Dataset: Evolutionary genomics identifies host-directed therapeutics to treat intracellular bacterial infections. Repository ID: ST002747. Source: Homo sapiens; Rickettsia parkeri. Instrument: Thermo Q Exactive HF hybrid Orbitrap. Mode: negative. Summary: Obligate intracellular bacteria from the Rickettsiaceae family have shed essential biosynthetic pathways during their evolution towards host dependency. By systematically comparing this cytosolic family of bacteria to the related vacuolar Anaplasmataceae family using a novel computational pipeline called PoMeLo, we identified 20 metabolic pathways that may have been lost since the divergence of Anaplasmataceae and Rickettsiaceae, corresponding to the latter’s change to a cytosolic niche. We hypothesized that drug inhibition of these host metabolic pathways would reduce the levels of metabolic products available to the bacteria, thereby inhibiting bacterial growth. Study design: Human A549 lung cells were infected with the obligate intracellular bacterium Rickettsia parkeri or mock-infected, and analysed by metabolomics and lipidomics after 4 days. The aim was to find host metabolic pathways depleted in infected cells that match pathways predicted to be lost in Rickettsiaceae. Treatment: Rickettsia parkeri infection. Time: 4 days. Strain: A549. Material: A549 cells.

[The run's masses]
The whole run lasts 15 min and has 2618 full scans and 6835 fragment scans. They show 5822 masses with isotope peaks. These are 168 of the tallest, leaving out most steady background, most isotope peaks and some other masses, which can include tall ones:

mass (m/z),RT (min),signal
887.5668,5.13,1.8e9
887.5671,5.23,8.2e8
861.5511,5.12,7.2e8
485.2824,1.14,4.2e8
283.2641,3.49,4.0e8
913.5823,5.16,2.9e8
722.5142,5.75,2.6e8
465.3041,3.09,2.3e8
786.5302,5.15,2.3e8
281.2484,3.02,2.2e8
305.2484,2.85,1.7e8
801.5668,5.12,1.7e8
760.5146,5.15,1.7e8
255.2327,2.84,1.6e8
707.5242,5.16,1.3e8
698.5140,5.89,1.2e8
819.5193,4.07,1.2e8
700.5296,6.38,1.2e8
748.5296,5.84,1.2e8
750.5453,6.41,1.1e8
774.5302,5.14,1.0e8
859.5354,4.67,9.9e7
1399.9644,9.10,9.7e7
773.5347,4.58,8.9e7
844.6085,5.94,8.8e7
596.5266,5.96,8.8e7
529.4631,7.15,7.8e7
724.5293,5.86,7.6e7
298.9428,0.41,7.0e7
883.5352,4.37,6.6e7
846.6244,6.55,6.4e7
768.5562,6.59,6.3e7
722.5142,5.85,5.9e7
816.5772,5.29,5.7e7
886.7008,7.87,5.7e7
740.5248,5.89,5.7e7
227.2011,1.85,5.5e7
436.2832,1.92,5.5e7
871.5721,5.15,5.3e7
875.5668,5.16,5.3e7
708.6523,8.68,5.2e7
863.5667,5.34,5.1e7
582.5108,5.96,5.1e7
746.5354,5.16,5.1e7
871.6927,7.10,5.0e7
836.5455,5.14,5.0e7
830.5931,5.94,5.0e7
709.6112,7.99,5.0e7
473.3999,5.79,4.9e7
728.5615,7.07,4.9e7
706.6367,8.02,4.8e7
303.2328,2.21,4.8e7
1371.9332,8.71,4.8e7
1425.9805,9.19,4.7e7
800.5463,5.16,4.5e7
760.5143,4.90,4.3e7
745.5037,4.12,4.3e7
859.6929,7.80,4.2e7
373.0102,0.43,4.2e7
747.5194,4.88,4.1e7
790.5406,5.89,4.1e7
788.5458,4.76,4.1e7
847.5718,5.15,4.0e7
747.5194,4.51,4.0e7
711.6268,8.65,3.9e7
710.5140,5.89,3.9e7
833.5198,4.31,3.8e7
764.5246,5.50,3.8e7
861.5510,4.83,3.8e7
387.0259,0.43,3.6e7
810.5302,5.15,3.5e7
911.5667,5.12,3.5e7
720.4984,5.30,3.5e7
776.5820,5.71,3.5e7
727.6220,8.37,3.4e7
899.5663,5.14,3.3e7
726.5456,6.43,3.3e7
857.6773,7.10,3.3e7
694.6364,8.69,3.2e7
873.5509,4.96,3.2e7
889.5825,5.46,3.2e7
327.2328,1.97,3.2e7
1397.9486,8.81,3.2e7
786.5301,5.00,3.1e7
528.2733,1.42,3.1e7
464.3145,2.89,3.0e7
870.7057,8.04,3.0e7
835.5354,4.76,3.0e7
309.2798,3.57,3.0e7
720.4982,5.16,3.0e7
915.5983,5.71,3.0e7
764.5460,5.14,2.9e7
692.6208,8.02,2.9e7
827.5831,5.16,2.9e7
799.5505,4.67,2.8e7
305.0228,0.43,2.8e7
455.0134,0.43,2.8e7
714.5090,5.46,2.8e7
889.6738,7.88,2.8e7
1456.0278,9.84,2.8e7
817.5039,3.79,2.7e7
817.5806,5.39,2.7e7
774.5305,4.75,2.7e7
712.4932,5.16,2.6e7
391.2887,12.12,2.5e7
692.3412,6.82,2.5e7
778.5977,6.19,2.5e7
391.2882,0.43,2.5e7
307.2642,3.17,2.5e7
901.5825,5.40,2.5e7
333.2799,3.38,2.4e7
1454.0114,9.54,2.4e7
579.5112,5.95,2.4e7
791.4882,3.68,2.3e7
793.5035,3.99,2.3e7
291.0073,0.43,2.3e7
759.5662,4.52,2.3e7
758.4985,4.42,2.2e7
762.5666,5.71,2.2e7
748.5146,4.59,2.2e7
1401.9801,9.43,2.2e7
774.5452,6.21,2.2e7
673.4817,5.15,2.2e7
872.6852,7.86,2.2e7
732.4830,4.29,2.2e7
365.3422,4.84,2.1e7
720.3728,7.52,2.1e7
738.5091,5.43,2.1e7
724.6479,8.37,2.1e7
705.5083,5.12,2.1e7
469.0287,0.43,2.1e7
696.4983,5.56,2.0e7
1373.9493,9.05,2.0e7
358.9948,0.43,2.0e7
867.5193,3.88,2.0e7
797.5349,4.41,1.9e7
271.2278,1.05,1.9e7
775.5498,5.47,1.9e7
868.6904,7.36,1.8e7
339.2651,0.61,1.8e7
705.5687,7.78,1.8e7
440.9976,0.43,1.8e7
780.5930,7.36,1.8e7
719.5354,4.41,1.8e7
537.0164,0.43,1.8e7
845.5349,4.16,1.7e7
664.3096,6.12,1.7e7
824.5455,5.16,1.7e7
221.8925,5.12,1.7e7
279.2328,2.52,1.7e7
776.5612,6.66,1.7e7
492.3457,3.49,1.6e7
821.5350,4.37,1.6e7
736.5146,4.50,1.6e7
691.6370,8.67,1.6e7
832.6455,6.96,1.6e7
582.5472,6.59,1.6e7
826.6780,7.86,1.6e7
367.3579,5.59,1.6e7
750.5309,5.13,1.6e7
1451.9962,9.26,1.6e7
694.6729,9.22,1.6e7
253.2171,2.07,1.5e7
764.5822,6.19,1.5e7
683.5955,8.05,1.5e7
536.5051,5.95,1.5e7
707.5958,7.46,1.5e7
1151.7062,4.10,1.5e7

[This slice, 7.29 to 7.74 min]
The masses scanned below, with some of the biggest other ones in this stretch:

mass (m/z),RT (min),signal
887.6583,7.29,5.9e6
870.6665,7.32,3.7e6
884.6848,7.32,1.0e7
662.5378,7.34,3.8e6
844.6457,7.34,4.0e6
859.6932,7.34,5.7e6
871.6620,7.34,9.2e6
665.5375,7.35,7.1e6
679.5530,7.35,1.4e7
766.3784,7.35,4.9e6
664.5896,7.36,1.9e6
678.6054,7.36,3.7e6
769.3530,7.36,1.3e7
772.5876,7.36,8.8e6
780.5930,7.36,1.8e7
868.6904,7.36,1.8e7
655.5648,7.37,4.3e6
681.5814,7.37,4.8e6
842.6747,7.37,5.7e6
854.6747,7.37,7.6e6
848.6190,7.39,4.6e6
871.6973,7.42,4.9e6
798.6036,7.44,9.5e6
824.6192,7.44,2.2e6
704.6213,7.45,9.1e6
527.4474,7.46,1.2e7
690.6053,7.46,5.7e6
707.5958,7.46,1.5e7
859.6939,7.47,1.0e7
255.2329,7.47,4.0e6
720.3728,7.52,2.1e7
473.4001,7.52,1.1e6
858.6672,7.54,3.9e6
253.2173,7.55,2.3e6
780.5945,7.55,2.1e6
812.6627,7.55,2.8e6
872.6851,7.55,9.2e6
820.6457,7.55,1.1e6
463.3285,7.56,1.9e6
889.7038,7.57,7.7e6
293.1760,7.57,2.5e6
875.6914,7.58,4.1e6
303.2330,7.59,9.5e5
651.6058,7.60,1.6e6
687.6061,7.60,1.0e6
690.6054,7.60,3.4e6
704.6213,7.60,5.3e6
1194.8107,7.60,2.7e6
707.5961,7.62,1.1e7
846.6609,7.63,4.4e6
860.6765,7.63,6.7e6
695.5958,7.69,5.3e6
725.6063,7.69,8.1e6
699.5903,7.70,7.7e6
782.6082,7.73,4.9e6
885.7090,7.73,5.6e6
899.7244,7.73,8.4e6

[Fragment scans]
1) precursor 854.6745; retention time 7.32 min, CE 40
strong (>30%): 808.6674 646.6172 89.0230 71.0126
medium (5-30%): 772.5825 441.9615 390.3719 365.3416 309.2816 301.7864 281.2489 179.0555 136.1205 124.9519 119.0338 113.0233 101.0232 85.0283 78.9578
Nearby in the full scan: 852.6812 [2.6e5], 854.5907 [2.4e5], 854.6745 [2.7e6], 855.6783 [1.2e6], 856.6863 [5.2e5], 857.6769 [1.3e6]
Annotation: The ion is C49H92NO10-.

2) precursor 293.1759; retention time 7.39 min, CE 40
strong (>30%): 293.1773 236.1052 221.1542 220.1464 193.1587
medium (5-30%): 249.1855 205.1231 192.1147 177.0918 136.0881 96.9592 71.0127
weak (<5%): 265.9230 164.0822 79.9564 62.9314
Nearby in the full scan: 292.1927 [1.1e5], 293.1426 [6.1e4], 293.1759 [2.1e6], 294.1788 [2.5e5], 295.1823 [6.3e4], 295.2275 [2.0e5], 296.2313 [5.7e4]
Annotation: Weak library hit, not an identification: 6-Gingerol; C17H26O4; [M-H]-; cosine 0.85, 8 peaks. Candidate ion formulas, none certain: C17H25O4- 0.84. The first would be C17H26O4 as [M-H]-. Under C17H25O4-: fragments: 249.1855 C16H25O2-, 221.1542 C14H21O2-, 205.1231 C13H17O2-, 193.1587 C13H21O-, 177.0918 C11H13O2-. Precursor loses CO2 to 249.1855.

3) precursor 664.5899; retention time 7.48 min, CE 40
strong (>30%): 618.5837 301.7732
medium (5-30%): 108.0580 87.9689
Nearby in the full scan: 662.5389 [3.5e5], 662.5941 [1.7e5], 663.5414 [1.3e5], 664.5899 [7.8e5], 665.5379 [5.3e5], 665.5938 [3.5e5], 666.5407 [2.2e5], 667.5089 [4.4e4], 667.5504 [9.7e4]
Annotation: Ion formula probably C41H78NO5-. Confidence 0.84.
Fragment ions:
- m/z 618.5837 C40H76NO3-
- m/z 108.0580 C7H8O-•

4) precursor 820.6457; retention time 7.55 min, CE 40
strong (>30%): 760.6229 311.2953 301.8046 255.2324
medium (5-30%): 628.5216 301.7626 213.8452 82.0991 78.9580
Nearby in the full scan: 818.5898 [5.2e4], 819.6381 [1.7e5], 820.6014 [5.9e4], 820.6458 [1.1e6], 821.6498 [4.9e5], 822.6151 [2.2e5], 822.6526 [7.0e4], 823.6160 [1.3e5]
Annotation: Ion formula probably C45H91NO9P-. This scan alone may not settle the call. Confidence 0.74.
Fragment ions:
- m/z 760.6229 C43H87NO7P-
- m/z 311.2953 C20H39O2-
- m/z 255.2324 C16H31O2-
- m/z 78.9580 O3P-

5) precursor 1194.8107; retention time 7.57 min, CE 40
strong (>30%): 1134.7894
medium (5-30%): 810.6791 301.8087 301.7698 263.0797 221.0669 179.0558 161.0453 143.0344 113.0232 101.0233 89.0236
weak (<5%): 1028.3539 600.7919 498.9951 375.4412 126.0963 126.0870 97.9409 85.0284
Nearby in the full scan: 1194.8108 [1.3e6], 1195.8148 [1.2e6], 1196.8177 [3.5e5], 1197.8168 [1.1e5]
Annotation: Ion C62H116NO20-, likely [M+CH3COO]- of C60H113NO18; structure open. Confidence 0.94. Likely class: Sphingolipids.
Candidates for C60H113NO18 [M+CH3COO]-, with the chance of each:
- 0.15 CCCCCCCCCCCCCC=CC(O)C(COC1OC(CO)C(OC2OC(CO)C(OC3OC(CO)C(O)C(O)C3O)C(O)C2O)C(O)C1O)NC(=O)CCCCCCCCCCCCCCCCCCCCCCC
- 0.09 CCCCCCCCCCCCCC=CC(O)C(COC1OC(CO)C(O)C(OC2OC(CO)C(O)C(O)C2O)C1OC1OC(CO)C(O)C(O)C1O)NC(=O)CCCCCCCCCCCCCCCCCCCCCCC
- 0.08 CCCCCCCCCCCCCC=CC(O)C(COC1OC(COC2OC(CO)C(OC3OC(CO)C(O)C(O)C3O)C(O)C2O)C(O)C(O)C1O)NC(=O)CCCCCCCCCCCCCCCCCCCCCCC
- 0.06 iGb3Cer d18:1/24:0, CCCCCCCCCCCCCC=CC(O)C(COC1OC(CO)C(OC2OC(CO)C(O)C(OC3OC(CO)C(O)C(O)C3O)C2O)C(O)C1O)NC(=O)CCCCCCCCCCCCCCCCCCCCCCC
- 0.62 something else
Fragment ions:
- m/z 1134.7894 C60H112NO18-
- m/z 221.0669 C8H13O7-
- m/z 179.0558 C6H11O6-
- m/z 161.0453 C6H9O5-
- m/z 143.0344 C6H7O4-
- m/z 101.0233 C4H5O3-
- m/z 89.0236 C3H5O3-

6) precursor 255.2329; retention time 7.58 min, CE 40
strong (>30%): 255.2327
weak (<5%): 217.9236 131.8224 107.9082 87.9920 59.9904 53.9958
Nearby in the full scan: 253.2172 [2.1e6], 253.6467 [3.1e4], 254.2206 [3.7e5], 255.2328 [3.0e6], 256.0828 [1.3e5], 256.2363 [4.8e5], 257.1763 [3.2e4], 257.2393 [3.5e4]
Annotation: Ion formula probably C16H31O2-. This scan alone may not settle the call.

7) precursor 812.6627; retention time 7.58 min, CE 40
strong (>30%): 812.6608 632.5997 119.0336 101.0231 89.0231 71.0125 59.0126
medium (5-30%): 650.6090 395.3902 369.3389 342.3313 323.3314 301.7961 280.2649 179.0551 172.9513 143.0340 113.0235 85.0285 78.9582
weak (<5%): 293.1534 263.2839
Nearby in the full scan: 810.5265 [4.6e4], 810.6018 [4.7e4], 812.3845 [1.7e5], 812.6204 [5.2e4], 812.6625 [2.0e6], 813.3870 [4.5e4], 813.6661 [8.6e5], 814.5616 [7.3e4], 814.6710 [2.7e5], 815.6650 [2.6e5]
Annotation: The ion is C47H90NO9-.

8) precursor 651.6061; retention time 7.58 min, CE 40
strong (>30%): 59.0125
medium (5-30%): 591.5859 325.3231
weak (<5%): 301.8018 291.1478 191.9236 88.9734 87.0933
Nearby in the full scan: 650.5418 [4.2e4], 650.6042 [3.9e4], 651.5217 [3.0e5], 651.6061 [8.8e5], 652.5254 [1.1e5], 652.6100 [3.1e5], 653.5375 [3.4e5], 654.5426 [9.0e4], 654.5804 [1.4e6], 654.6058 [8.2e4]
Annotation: The ion is C40H79N2O4-. This scan alone may not settle the call.

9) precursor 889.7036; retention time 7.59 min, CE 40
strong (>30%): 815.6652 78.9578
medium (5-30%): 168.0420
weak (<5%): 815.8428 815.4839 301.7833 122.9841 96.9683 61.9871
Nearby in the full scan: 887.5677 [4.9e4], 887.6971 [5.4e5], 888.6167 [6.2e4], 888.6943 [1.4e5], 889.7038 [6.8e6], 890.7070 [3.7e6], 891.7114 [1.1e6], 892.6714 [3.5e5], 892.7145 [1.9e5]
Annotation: The ion is C49H98N2O9P-.

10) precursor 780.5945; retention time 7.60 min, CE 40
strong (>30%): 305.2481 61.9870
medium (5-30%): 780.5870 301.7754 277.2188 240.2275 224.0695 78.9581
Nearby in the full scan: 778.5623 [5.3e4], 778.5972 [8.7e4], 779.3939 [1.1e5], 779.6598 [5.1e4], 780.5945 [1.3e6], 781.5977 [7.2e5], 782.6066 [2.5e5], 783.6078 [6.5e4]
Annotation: Ion formula probably C45H83NO7P-. Confidence 0.85. Likely class: Glycerophospholipids.
Fragment ions:
- m/z 780.5870 C45H83NO7P- (precursor)
- m/z 305.2481 C20H33O2-
- m/z 224.0695 C7H15NO5P-
- m/z 78.9581 O3P-

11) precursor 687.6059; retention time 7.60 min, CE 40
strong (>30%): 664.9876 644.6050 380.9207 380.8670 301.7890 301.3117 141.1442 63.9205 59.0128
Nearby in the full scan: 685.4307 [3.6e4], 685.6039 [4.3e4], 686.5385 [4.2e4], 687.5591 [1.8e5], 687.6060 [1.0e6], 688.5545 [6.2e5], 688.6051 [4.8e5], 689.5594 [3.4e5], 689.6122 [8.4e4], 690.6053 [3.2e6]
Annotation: Reads as inorganic or metal-containing ion. This scan alone may not settle the call. Confidence 0.78.

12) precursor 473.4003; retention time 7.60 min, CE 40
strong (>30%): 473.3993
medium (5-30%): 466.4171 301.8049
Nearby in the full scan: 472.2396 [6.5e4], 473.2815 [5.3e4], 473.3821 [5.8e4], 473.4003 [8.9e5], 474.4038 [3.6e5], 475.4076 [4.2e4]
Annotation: Ion formula probably C31H53O3-. This scan alone may not settle the call.

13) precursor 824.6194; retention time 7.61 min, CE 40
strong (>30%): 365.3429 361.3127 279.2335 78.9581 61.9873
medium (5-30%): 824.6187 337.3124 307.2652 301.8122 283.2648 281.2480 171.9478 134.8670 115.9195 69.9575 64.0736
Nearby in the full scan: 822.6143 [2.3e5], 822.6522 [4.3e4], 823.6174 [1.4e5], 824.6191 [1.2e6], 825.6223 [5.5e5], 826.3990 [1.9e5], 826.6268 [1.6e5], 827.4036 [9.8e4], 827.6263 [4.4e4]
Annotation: Ion formula probably C47H87NO8P-. Confidence 0.81. Likely class: Glycerophospholipids.
Fragment ions:
- m/z 824.6187 C47H87NO8P- (precursor)
- m/z 365.3429 C24H45O2-
- m/z 283.2648 C18H35O2-
- m/z 281.2480 C18H33O2-
- m/z 279.2335 C18H31O2-
- m/z 78.9581 O3P-

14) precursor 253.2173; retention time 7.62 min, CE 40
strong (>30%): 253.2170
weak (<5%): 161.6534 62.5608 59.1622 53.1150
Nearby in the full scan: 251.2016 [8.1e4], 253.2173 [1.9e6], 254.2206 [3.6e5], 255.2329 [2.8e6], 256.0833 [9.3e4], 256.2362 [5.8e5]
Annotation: Ion formula probably C16H29O2-. This scan alone may not settle the call.

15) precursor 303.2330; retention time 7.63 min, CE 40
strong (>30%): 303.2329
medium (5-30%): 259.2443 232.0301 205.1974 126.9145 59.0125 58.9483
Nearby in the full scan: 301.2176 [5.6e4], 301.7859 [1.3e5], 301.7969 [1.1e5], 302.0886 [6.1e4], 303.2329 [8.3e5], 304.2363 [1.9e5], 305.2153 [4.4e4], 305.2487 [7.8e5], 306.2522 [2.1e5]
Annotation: Ion formula probably C20H31O2-. Possibly formed in the source.

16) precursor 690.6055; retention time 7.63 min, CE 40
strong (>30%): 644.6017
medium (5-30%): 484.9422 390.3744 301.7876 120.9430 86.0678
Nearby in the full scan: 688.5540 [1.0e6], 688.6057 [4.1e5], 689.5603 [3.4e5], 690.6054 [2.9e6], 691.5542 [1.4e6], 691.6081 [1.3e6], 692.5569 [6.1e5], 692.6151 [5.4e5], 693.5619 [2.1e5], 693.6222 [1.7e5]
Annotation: The ion is C43H80NO5-. This scan alone may not settle the call.

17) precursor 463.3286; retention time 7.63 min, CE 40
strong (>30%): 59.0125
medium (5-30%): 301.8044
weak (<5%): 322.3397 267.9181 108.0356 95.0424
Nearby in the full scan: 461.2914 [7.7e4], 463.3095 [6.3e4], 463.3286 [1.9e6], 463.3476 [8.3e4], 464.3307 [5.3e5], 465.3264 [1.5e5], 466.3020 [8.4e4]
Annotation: Ion formula probably C24H47O8-. This scan alone may not settle the call.

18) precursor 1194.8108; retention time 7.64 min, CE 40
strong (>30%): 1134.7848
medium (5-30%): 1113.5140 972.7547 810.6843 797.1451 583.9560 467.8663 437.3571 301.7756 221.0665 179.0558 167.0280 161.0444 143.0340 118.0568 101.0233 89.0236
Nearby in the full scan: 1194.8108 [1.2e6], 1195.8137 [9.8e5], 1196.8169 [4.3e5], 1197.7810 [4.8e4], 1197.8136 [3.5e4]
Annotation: Ion C62H116NO20-, likely [M+CH3COO]- of C60H113NO18; structure open. Confidence 0.93. Likely class: Sphingolipids.
Candidates for C60H113NO18 [M+CH3COO]-, with the chance of each:
- 0.15 CCCCCCCCCCCCCC=CC(O)C(COC1OC(CO)C(OC2OC(CO)C(OC3OC(CO)C(O)C(O)C3O)C(O)C2O)C(O)C1O)NC(=O)CCCCCCCCCCCCCCCCCCCCCCC
- 0.09 CCCCCCCCCCCCCC=CC(O)C(COC1OC(CO)C(O)C(OC2OC(CO)C(O)C(O)C2O)C1OC1OC(CO)C(O)C(O)C1O)NC(=O)CCCCCCCCCCCCCCCCCCCCCCC
- 0.08 CCCCCCCCCCCCCC=CC(O)C(COC1OC(COC2OC(CO)C(OC3OC(CO)C(O)C(O)C3O)C(O)C2O)C(O)C(O)C1O)NC(=O)CCCCCCCCCCCCCCCCCCCCCCC
- 0.06 iGb3Cer d18:1/24:0, CCCCCCCCCCCCCC=CC(O)C(COC1OC(CO)C(OC2OC(CO)C(O)C(OC3OC(CO)C(O)C(O)C3O)C2O)C(O)C1O)NC(=O)CCCCCCCCCCCCCCCCCCCCCCC
- 0.62 something else
Fragment ions:
- m/z 1134.7848 C60H112NO18-
- m/z 972.7547 C51H106NO15-
- m/z 221.0665 C8H13O7-
- m/z 179.0558 C6H11O6-
- m/z 161.0444 C6H9O5-
- m/z 143.0340 C6H7O4-
- m/z 101.0233 C4H5O3-
- m/z 89.0236 C3H5O3-

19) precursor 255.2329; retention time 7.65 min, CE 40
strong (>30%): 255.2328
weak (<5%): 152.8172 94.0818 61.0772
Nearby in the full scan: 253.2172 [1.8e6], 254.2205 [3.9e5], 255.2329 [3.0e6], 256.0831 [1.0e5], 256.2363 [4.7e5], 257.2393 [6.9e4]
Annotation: Ion formula probably C16H31O2-. This scan alone may not settle the call.

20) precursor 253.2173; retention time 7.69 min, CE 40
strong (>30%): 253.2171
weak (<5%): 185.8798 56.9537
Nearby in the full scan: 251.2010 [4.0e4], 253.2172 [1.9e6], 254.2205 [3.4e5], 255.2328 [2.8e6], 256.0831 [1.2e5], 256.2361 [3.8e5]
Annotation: Ion formula probably C16H29O2-. This scan alone may not settle the call.

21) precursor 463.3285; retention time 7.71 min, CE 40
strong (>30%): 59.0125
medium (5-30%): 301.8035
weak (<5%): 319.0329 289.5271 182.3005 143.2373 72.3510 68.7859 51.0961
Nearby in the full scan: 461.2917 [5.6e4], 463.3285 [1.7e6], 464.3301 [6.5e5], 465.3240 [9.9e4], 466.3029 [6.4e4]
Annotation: Ion formula probably C24H47O8-.

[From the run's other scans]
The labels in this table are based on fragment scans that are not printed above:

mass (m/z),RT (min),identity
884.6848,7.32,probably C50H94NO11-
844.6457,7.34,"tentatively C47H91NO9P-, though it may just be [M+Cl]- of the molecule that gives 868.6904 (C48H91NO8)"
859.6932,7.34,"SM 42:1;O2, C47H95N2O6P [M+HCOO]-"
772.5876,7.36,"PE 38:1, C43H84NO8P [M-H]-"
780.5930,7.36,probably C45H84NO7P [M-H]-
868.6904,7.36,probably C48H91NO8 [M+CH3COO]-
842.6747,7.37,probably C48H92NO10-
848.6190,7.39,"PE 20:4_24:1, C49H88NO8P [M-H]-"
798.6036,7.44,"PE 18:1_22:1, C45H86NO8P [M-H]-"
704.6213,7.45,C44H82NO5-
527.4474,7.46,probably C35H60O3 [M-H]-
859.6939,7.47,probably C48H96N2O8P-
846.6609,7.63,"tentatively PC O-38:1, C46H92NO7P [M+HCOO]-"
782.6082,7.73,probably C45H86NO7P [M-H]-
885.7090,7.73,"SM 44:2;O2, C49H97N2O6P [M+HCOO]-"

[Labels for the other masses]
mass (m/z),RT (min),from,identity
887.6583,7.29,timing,probably [M+NO3]- of the molecule that gives 884.6848 (C48H91NO9)
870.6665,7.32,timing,probably [M+HCOO]- of the molecule that gives 884.6848 (C48H91NO9)
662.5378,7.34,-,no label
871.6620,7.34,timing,probably [M+NO3]- of the molecule that gives 868.6904 (C48H91NO8)
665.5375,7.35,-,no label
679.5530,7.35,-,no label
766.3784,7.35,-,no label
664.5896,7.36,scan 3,"tentatively C41H78NO5-, which with 678.6054 and 681.5814 fits [M+HCOO]- of C40H77NO3"
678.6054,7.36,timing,probably [M+CH3COO]- of the molecule that gives 664.5896 (tentatively C40H77NO3)
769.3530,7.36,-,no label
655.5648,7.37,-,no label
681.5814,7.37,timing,probably [M+NO3]- of the molecule that gives 664.5896 (tentatively C40H77NO3)
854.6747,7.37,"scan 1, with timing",probably [M+HCOO]- of the molecule that gives 868.6904 (C48H91NO8)
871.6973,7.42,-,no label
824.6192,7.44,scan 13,tentatively C47H87NO8P-
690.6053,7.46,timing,probably [M+HCOO]- of the molecule that gives 704.6213 (C42H79NO3)
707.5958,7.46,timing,probably [M+NO3]- of the molecule that gives 704.6213 (C42H79NO3)
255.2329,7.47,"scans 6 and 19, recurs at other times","tentatively C16H31O2- (perhaps background, or a peak's tail)"
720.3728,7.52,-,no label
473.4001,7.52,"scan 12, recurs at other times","tentatively C31H53O3- (perhaps background, or a peak's tail)"
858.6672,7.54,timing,probably [M+HCOO]- of the molecule that gives 812.6627 (C47H91NO9)
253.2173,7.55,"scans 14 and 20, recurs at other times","tentatively C16H29O2- (perhaps background, or a peak's tail)"
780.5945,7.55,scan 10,tentatively C45H83NO7P-
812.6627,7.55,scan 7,"probably C47H90NO9-, which with 858.6672 and 872.6851 fits [M-H]- of C47H91NO9"
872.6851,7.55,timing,probably [M+CH3COO]- of the molecule that gives 812.6627 (C47H91NO9)
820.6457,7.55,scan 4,tentatively C45H91NO9P-
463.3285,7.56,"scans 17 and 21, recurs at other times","tentatively C24H47O8- (perhaps background, or a peak's tail)"
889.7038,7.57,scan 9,probably C49H98N2O9P-
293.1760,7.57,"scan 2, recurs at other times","no label (perhaps background, or a peak's tail)"
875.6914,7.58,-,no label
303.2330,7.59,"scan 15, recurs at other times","tentatively C20H31O2- (perhaps background, or a peak's tail)"
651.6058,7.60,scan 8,probably C40H79N2O4-
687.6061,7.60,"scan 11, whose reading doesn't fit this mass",no label
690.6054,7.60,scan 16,"probably C43H80NO5-, which with 704.6213 and 707.5961 fits [M+HCOO]- of C42H79NO3"
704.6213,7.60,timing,probably [M+CH3COO]- of the molecule that gives 690.6054 (C42H79NO3)
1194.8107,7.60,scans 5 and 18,probably C60H113NO18 [M+CH3COO]-
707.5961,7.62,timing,probably [M+NO3]- of the molecule that gives 690.6054 (C42H79NO3)
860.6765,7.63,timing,probably [M+CH3COO]- of the molecule that gives 846.6609 (tentatively PC O-38:1)
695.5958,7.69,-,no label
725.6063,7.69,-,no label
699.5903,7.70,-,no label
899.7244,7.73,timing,probably [M+CH3COO]- of the molecule that gives 885.7090 (SM 44:2;O2)

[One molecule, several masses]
- At 7.32 min, 3 masses probably come from one molecule, C48H91NO9: 884.6848 [M+CH3COO]-, 870.6665 [M+HCOO]- and 887.6583 [M+NO3]-.
- At 7.36 min, 3 masses probably come from one molecule, C48H91NO8: 868.6904 [M+CH3COO]-, 854.6747 [M+HCOO]- and 871.6620 [M+NO3]-.
- At 7.36 min, 3 masses probably come from one molecule, C40H77NO3: 664.5896 [M+HCOO]-, 678.6054 [M+CH3COO]- and 681.5814 [M+NO3]-.
- At 7.45 min, 3 masses probably come from one molecule, C42H79NO3: 704.6213 [M+CH3COO]-, 690.6053 [M+HCOO]- and 707.5958 [M+NO3]-.
- At 7.55 min, 3 masses probably come from one molecule, C47H91NO9: 812.6627 [M-H]-, 858.6672 [M+HCOO]- and 872.6851 [M+CH3COO]-.
- At 7.60 min, 3 masses probably come from one molecule, C42H79NO3: 690.6054 [M+HCOO]-, 704.6213 [M+CH3COO]- and 707.5961 [M+NO3]-.
- At 7.63 min, 2 masses probably come from one molecule, tentatively PC O-38:1 (C46H92NO7P): 846.6609 [M+HCOO]- and 860.6765 [M+CH3COO]-.
- At 7.73 min, 2 masses probably come from one molecule, SM 44:2;O2 (C49H97N2O6P): 885.7090 [M+HCOO]- and 899.7244 [M+CH3COO]-.